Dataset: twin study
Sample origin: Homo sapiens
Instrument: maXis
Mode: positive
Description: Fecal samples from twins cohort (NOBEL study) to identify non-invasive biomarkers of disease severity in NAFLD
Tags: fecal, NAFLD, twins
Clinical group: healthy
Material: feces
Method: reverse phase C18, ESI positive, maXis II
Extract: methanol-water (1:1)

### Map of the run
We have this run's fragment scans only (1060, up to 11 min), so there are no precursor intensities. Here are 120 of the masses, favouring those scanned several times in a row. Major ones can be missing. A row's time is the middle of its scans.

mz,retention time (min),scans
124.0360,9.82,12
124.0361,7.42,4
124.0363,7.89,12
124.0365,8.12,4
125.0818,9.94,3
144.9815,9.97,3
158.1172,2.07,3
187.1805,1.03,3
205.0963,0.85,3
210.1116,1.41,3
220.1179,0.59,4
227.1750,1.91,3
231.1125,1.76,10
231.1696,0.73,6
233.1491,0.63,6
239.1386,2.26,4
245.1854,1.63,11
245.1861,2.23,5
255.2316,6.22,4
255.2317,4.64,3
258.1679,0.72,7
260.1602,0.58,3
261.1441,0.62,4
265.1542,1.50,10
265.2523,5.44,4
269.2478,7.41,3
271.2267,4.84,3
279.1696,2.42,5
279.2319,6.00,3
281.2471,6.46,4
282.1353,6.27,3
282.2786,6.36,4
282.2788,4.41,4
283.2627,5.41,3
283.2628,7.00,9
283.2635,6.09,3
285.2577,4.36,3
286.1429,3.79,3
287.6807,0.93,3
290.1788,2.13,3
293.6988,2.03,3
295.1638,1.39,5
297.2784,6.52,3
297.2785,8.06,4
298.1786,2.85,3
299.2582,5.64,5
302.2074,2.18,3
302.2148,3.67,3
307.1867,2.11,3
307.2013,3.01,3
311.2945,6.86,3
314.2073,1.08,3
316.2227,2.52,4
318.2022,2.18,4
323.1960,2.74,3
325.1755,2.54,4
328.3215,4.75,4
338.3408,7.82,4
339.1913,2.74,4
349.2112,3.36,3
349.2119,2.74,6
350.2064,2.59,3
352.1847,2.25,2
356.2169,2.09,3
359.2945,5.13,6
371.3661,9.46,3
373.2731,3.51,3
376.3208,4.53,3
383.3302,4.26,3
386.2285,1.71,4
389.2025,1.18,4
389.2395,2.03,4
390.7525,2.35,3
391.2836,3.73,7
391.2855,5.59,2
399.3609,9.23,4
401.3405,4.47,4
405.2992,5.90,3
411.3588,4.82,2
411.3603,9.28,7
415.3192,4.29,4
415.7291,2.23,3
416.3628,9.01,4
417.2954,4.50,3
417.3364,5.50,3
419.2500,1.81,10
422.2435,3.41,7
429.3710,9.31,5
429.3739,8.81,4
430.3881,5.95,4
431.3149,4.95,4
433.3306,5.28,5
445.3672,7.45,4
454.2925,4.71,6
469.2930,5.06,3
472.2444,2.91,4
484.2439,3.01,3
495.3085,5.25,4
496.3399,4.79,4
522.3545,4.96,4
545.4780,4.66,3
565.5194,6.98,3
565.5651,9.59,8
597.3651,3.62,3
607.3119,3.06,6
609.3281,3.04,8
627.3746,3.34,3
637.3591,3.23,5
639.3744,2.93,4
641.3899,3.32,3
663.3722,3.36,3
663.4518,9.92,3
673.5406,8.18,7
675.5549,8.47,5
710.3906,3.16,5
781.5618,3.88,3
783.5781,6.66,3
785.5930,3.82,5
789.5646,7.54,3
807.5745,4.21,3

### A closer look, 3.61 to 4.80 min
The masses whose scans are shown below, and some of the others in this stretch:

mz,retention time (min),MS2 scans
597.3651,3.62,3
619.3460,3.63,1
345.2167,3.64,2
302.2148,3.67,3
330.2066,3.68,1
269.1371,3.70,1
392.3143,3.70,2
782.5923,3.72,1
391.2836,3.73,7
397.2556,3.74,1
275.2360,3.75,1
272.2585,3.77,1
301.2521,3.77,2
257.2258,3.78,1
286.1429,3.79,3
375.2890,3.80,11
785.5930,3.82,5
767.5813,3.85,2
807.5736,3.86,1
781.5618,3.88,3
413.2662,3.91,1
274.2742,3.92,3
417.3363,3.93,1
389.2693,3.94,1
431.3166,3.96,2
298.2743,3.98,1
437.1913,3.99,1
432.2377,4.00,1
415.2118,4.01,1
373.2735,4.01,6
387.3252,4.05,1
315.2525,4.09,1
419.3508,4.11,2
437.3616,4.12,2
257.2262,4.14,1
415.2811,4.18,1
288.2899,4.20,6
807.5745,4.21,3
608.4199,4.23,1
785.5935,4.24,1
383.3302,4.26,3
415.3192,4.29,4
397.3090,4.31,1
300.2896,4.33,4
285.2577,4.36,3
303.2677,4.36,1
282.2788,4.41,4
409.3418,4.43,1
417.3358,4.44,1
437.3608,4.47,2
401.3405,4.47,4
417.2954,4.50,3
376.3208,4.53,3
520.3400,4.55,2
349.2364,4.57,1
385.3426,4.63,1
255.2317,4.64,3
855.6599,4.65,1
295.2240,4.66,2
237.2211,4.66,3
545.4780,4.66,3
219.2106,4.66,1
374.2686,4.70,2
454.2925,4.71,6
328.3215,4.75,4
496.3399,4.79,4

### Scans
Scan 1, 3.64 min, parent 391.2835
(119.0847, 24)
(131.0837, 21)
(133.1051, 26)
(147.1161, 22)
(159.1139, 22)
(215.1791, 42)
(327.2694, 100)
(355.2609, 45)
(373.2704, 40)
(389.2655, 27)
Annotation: Composition C24H39O4+; not identified further.

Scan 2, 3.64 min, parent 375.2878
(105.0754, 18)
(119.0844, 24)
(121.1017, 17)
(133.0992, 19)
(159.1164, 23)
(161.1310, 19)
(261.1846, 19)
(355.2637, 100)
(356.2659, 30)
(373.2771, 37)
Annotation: Composition C24H39O3+; not identified further.

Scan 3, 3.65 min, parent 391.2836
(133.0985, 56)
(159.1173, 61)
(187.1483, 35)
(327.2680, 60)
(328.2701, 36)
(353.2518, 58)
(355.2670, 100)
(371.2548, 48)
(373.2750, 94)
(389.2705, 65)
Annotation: Composition C24H39O4+; not identified further.

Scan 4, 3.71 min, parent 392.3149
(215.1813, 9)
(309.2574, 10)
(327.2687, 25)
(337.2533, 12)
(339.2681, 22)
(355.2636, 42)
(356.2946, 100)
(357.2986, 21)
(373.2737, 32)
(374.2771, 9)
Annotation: [M+H]+ of C24H41NO3; a weak lead is CC(CCC(N)=O)C1CCC2C3CCC4CC(O)CCC4(C)C3CC(O)C12C or something close to it. (p = 0.51). Likely class: Steroids and steroid derivatives.
Possible structures for C24H41NO3 [M+H]+ (probability):
0.23 CC(CCC(N)=O)C1CCC2C3CCC4CC(O)CCC4(C)C3CC(O)C12C
0.08 CC(CCC(N)=O)C1CCC2C3C(O)CC4CC(O)CCC4(C)C3CCC12C
0.69 none of these
Annotated peaks:
356.2946 = C24H38NO+
339.2681 = C24H35O+
327.2687 = C23H35O+
309.2574 = C23H33+

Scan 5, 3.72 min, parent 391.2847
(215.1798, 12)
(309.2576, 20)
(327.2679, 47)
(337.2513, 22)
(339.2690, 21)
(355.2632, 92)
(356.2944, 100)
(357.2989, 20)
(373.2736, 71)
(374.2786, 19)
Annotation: Composition C24H39O4+; not identified further. (p = 1.00).
Annotated peaks:
373.2736 = C24H37O3+
355.2632 = C24H35O2+
337.2513 = C24H33O+
327.2679 = C23H35O+
309.2576 = C23H33+
215.1798 = C16H23+

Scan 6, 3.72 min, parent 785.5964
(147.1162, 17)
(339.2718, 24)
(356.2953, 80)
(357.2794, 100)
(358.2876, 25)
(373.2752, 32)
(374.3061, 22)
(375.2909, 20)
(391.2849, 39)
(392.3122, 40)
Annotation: Tentative composition C48H81O8+. This scan alone may not settle the call. (p = 0.83).
Annotated peaks:
391.2849 = C24H39O4+
357.2794 = C24H37O2+
147.1162 = C11H15+

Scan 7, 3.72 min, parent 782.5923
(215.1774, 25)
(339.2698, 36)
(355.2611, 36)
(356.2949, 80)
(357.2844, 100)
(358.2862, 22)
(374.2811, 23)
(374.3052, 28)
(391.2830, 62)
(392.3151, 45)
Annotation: Tentative composition C48H80NO7+. (p = 0.79).
Annotated peaks:
392.3151 = C24H42NO3+
391.2830 = C24H39O4+
374.3052 = C24H40NO2+
374.2811 = C27H36N+
356.2949 = C24H38NO+
355.2611 = C24H35O2+
215.1774 = C16H23+

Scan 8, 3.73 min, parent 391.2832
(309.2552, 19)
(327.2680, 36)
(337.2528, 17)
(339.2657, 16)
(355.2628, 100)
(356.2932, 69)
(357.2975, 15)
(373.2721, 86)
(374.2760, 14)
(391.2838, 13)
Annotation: [M+H]+ of C24H38O4; probably 12-Ketolithocholic acid, CC(CCC(=O)O)C1CCC2C3CCC4CC(O)CCC4(C)C3CC(=O)C12C or a near isomer. (p = 0.82).
Possible structures for C24H38O4 [M+H]+ (probability):
0.12 12-Ketolithocholic acid, CC(CCC(=O)O)C1CCC2C3CCC4CC(O)CCC4(C)C3CC(=O)C12C
0.08 3beta-Hydroxy-11-oxo-5beta-cholan-24-oic Acid, CC(CCC(=O)O)C1CCC2C3CCC4CC(O)CCC4(C)C3C(=O)CC12C
0.07 CC(CCC(=O)O)C1CCC2C3CCC4CCCCC4(C)C3C(=O)C(O)C12C
0.05 7beta-Hydroxy-12-oxo-5beta-cholan-24-oic Acid, CC(CCC(=O)O)C1CCC2C3C(O)CC4CCCCC4(C)C3CC(=O)C12C
0.68 none of these
Annotated peaks:
391.2838 = C24H39O4+ precursor
373.2721 = C24H37O3+
355.2628 = C24H35O2+
337.2528 = C24H33O+
327.2680 = C23H35O+
309.2552 = C23H33+

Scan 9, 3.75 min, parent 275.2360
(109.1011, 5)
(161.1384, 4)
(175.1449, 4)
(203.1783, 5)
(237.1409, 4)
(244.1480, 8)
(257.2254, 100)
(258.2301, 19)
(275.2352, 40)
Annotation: Ion C19H31O+, likely [M+H]+ of C19H30O; structure open. (p = 0.80).
Annotated peaks:
275.2352 = C19H31O+ precursor
257.2254 = C19H29+
203.1783 = C15H23+
109.1011 = C8H13+

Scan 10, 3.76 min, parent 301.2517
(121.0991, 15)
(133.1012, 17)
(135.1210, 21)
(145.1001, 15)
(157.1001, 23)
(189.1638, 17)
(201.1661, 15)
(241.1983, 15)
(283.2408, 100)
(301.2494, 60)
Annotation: Composition C21H33O+; not identified further. (p = 0.99).
Annotated peaks:
301.2494 = C21H33O+ precursor
283.2408 = C21H31+
189.1638 = C14H21+
157.1001 = C12H13+
145.1001 = C11H13+
133.1012 = C10H13+

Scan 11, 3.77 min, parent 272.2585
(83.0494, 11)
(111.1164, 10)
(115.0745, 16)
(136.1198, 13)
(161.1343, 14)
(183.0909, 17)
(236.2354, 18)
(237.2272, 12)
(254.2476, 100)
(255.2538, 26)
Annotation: Composition C16H34NO2+; not identified further. (p = 0.98).
Annotated peaks:
254.2476 = C16H32NO+
236.2354 = C16H30N+
115.0745 = C6H11O2+
111.1164 = C8H15+
83.0494 = C5H7O+

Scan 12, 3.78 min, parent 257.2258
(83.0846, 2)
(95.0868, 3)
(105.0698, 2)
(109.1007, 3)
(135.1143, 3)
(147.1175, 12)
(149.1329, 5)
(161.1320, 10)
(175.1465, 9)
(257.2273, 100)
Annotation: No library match. Formula: undetermined. Low-mass fragments fit 161.1320 C12H17+, 109.1007 C8H13+, 105.0698 C8H9+, 83.0846 C6H11+.

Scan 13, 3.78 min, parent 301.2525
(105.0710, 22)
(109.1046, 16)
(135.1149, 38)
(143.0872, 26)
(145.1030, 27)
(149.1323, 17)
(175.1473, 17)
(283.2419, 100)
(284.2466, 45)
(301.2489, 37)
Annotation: Composition C21H33O+; not identified further. Some main peaks are unassigned, so the spectrum may be mixed.

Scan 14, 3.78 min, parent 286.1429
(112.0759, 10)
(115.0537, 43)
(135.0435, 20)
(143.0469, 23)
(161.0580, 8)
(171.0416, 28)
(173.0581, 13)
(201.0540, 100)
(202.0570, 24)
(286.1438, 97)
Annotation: Tentatively Piperine, O=C(C=CC=Cc1ccc2c(c1)OCO2)N1CCCCC1 (C17H19NO3, [M+H]+). This scan alone may not settle the call. (p = 0.54).
Possible structures for C17H19NO3 [M+H]+ (probability):
0.54 Piperine, O=C(C=CC=Cc1ccc2c(c1)OCO2)N1CCCCC1
0.03 CC1CCCN1C(=O)C=CC=Cc1ccc2c(c1)OCO2
0.43 none of these
Annotated peaks:
286.1438 = C17H20NO3+ precursor
201.0540 = C12H9O3+
173.0581 = C11H9O2+
161.0580 = C10H9O2+
135.0435 = C8H7O2+
115.0537 = C9H7+
112.0759 = C6H10NO+

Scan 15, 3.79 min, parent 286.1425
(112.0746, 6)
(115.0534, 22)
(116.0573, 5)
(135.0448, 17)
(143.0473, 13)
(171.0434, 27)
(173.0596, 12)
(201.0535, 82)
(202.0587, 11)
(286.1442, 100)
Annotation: Composition C17H20NO3+; not identified further. (p = 1.00).
Annotated peaks:
286.1442 = C17H20NO3+ precursor
201.0535 = C12H9O3+
173.0596 = C11H9O2+
171.0434 = C11H7O2+
115.0534 = C9H7+
112.0746 = C6H10NO+

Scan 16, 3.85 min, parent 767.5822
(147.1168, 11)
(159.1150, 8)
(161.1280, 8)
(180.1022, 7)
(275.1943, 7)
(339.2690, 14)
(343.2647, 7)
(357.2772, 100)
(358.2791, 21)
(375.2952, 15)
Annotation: Ion C48H79O7+, likely [M+H]+ of C48H78O7; structure open. (p = 0.81).
Annotated peaks:
357.2772 = C24H37O2+
147.1168 = C11H15+

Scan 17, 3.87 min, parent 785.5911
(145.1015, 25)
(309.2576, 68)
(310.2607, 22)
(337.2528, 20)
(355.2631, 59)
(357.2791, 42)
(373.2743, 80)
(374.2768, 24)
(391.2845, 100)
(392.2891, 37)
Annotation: Tentative composition C48H81O8+. (p = 0.58).
Annotated peaks:
391.2845 = C24H39O4+
373.2743 = C24H37O3+
357.2791 = C24H37O2+
355.2631 = C24H35O2+
337.2528 = C24H33O+
309.2576 = C23H33+
145.1015 = C11H13+

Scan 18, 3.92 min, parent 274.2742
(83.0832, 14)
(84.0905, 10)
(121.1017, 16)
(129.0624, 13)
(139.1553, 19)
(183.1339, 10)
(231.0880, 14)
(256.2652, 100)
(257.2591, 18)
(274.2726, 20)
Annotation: Tentative composition C16H36NO2+.

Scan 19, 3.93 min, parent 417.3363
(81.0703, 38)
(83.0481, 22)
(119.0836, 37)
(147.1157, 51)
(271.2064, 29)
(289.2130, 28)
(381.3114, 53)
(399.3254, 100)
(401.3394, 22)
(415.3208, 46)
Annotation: Composition C27H45O3+; not identified further.

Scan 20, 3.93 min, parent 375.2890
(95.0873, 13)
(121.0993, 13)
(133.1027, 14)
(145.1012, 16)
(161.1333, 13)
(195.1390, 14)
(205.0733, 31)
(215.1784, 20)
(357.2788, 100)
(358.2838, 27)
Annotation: Composition C24H39O3+; not identified further.

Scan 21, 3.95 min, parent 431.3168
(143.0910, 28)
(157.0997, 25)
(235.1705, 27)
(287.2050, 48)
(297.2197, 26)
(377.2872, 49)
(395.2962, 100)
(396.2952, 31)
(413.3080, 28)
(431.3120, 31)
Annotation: Composition C27H43O4+; not identified further. This scan alone may not settle the call. Some main peaks are unassigned, so the spectrum may be mixed.

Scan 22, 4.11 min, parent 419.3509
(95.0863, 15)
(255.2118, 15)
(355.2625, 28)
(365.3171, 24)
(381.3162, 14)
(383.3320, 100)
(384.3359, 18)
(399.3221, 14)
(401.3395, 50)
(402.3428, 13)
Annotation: Composition C27H47O3+; not identified further.

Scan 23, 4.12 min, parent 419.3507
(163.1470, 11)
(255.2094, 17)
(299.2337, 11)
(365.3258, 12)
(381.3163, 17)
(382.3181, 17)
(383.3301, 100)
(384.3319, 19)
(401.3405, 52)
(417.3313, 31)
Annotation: Composition C27H47O3+; not identified further. (p = 1.00).
Possible structures for C27H46O3 [M+H]+ (probability):
0.25 7alpha,25-dihydroxycholesterol, CC(CCCC(C)(C)O)C1CCC2C3C(O)C=C4CC(O)CCC4(C)C3CCC12C
0.06 CC(CCCC(C)(C)O)C1CCC2C(=CC=C3CC(O)C(C)C(O)C3)CCCC21C
0.05 Secosterol-B, CC(C)CCCC(C)C1CCC2C3C(CCC12C)C1(C)CCC(O)CC1(O)C3C=O
0.64 none of these
Annotated peaks:
401.3405 = C27H45O2+
383.3301 = C27H43O+
163.1470 = C12H19+

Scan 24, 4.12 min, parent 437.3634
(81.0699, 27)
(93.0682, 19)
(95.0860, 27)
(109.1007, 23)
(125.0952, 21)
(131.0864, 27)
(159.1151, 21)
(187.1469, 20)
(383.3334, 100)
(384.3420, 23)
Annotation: Tentative composition C27H49O4+.

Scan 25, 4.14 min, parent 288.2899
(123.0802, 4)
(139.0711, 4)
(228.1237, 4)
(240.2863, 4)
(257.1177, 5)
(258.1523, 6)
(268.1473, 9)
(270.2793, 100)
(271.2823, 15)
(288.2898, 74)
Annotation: Ion C17H38NO2+, likely [M+H]+ of C17H37NO2; structure open. (p = 0.77).
Annotated peaks:
288.2898 = C17H38NO2+ precursor
270.2793 = C17H36NO+

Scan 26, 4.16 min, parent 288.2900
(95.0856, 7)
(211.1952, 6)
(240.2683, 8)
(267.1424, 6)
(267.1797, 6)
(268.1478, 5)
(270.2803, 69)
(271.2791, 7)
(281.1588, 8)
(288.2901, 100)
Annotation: Tentative composition C17H38NO2+.

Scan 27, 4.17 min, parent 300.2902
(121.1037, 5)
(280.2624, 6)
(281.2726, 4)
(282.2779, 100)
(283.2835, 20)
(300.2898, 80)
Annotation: Composition C18H38NO2+; not identified further. This scan alone may not settle the call. (p = 0.96).
Annotated peaks:
300.2898 = C18H38NO2+ precursor
282.2779 = C18H36NO+

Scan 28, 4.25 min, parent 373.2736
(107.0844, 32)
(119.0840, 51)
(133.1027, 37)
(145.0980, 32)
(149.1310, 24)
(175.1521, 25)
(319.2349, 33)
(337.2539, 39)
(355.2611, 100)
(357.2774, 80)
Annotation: Composition C24H37O3+; not identified further. Possibly formed in the source. Some main peaks are unassigned, so the spectrum may be mixed.

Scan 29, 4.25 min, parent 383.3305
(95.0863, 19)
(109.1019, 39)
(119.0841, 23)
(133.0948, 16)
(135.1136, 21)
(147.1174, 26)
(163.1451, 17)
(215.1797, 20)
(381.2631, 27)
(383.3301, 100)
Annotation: Composition C27H43O+; not identified further.

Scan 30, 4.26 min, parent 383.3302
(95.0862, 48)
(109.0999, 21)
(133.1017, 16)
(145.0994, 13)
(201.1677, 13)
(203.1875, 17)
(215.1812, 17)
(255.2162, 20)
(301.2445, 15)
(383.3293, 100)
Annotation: Composition C27H43O+; not identified further.

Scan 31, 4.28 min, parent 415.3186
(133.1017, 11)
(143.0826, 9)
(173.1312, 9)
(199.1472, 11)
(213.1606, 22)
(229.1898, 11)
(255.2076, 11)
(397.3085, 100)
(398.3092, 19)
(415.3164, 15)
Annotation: Composition C27H43O3+; not identified further. (p = 0.98).
Annotated peaks:
415.3164 = C27H43O3+ precursor
397.3085 = C27H41O2+
199.1472 = C15H19+
173.1312 = C13H17+

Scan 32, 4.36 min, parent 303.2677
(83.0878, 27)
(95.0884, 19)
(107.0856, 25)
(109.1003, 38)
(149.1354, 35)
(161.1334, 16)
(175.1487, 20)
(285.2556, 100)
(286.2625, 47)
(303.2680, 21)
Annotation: Composition C21H35O+; not identified further. (p = 0.97).
Possible structures for C21H34O [M+H]+ (probability):
0.19 3beta-Hydroxypregn-5-ene, CCC1CCC2C3CC=C4CC(O)CCC4(C)C3CCC12C
0.07 CCC1CCC2C3CCC4CC(=O)CCC4(C)C3CCC12C
0.04 CCC1CCC2C3CC(O)C4=CCCCC4(C)C3CCC12C
0.70 none of these
Annotated peaks:
303.2680 = C21H35O+ precursor
286.2625 = C21H34+•
285.2556 = C21H33+
109.1003 = C8H13+
107.0856 = C8H11+

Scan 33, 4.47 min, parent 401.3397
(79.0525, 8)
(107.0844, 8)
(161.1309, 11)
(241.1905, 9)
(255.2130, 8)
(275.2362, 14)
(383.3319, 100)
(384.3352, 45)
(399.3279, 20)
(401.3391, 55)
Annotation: Composition C27H45O2+; not identified further.

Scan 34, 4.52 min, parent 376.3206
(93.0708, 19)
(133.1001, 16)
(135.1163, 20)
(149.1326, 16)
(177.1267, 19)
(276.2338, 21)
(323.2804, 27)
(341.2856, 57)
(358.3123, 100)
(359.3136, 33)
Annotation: Composition C24H42NO2+; not identified further.

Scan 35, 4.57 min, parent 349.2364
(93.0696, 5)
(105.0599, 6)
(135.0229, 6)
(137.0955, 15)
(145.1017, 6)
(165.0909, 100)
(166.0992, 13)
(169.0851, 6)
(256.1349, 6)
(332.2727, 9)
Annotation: Composition C21H33O4+; not identified further. (p = 0.96).
Possible structures for C21H32O4 [M+H]+ (probability):
0.29 7'-Carboxy-alpha-chromanol, Cc1c(C)c2c(c(C)c1O)CCC(C)(CCCC(C)CCC(=O)O)O2
0.71 none of these
Annotated peaks:
169.0851 = C9H13O3+
165.0909 = C10H13O2+
137.0955 = C9H13O+
93.0696 = C7H9+

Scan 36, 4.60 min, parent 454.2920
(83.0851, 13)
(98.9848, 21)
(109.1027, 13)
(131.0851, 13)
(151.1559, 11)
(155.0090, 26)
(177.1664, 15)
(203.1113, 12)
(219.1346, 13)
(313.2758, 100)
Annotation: Tentative composition C21H45NO7P+.

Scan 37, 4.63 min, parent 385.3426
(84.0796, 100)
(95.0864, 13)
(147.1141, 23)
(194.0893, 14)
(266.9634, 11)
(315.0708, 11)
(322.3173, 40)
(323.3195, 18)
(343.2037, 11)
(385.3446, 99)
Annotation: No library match. Formula: undetermined. Low-mass fragments fit 84.0796 C5H10N+. Possible markers: 84.0796 (lysine or pipecolate immonium).

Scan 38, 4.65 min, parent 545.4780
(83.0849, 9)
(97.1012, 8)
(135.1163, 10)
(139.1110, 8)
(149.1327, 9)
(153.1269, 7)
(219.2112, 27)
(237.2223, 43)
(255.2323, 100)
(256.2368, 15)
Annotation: Composition C32H65O6+; not identified further. (p = 0.99). Likely class: Fatty Acyls.
Annotated peaks:
255.2323 = C16H31O2+
219.2112 = C16H27+
153.1269 = C10H17O+
149.1327 = C11H17+
139.1110 = C9H15O+
135.1163 = C10H15+
97.1012 = C7H13+
83.0849 = C6H11+

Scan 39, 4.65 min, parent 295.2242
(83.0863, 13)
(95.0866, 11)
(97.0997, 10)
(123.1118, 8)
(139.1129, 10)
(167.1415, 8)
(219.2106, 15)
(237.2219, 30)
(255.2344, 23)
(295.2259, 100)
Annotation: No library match. Formula: undetermined. Low-mass fragments fit 97.0997 C7H13+.

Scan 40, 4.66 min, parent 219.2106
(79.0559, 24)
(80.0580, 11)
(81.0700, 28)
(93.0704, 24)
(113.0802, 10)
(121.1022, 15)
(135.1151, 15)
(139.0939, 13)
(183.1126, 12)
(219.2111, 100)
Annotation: Tentative composition C16H27+.

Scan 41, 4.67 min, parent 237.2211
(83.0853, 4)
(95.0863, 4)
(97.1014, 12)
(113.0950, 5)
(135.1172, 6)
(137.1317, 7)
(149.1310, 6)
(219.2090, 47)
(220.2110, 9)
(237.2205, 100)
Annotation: Composition C16H29O+; not identified further. (p = 1.00).
Annotated peaks:
237.2205 = C16H29O+ precursor
219.2090 = C16H27+
149.1310 = C11H17+
137.1317 = C10H17+
135.1172 = C10H15+
113.0950 = C7H13O+
97.1014 = C7H13+
83.0853 = C6H11+

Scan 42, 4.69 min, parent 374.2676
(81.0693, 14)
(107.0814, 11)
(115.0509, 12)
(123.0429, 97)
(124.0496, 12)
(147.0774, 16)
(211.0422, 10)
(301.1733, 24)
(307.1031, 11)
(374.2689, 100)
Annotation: Tentative composition C23H36NO3+. (p = 0.83).
Annotated peaks:
374.2689 = C23H36NO3+ precursor
123.0429 = C7H7O2+
81.0693 = C6H9+

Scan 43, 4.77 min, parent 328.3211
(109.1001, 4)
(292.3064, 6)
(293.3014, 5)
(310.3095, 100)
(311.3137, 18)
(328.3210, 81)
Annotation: Ion C20H42NO2+, likely [M+H]+ of C20H41NO2; structure open. (p = 0.78).
Annotated peaks:
328.3210 = C20H42NO2+ precursor
310.3095 = C20H40NO+
109.1001 = C8H13+

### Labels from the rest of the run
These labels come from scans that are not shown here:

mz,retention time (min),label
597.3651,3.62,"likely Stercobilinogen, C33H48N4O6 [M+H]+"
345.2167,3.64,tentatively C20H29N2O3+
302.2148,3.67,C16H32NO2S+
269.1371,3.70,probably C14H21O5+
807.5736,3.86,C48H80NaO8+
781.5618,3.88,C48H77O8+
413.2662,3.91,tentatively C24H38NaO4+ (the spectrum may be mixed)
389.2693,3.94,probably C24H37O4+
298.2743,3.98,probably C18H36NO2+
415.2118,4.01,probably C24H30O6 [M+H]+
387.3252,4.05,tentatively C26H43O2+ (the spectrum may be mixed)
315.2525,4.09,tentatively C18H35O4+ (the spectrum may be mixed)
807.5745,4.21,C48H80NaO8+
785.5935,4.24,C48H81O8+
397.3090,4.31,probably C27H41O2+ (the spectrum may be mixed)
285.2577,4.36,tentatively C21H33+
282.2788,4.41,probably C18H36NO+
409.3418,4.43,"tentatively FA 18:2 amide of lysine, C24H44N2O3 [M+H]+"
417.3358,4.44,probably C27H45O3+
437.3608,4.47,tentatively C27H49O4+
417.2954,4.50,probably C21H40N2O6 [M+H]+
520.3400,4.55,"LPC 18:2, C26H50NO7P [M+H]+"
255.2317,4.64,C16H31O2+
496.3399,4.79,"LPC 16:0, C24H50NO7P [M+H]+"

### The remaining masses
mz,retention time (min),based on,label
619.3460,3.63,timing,probably [M+Na]+ of the molecule that gives 597.3651 (likely Stercobilinogen)
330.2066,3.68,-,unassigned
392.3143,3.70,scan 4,"tentatively CC(CCC(N)=O)C1CCC2C3CCC4CC(O)CCC4(C)C3CC(O)C12C or an isomer, C24H41NO3 [M+H]+"
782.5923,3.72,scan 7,tentatively C48H80NO7+
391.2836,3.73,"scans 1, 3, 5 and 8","likely 12-Ketolithocholic acid or an isomer, C24H38O4 [M+H]+"
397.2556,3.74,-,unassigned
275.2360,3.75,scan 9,probably C19H30O [M+H]+
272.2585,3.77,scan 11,C16H34NO2+
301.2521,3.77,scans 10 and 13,C21H33O+
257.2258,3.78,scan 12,unassigned
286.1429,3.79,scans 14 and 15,"tentatively Piperine, C17H19NO3 [M+H]+"
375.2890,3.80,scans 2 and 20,probably C24H39O3+
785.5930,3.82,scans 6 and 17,tentatively C48H81O8+
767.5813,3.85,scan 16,probably C48H78O7 [M+H]+
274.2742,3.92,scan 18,tentatively C16H36NO2+
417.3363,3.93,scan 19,probably C27H45O3+
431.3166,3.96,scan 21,probably C27H43O4+ (the spectrum may be mixed)
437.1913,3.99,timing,probably [M+Na]+ of the molecule that gives 415.2118 (C24H30O6)
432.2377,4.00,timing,probably [M+NH4]+ of the molecule that gives 415.2118 (C24H30O6)
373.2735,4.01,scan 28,probably C24H37O3+ (the spectrum may be mixed)
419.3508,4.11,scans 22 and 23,probably C27H47O3+
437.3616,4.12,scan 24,tentatively C27H49O4+
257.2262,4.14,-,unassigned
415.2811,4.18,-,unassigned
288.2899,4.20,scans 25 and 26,probably C17H37NO2 [M+H]+
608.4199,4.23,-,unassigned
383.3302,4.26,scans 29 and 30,probably C27H43O+
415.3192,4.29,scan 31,C27H43O3+
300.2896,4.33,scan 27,probably C18H38NO2+
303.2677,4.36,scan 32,C21H35O+
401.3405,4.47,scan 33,probably C27H45O2+
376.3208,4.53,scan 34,probably C24H42NO2+
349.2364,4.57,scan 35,C21H33O4+
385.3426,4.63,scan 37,unassigned
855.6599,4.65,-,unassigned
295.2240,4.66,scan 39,unassigned
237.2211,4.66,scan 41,C16H29O+
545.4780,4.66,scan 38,C32H65O6+
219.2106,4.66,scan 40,tentatively C16H27+
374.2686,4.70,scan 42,tentatively C23H36NO3+
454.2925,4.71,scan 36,tentatively C21H45NO7P+
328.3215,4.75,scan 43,probably C20H41NO2 [M+H]+

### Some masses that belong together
- At 3.62 min, 2 masses probably come from one molecule, likely Stercobilinogen (C33H48N4O6): 597.3651 [M+H]+ and 619.3460 [M+Na]+.
- At 4.01 min, 3 masses probably come from one molecule, C24H30O6: 415.2118 [M+H]+, 437.1913 [M+Na]+ and 432.2377 [M+NH4]+.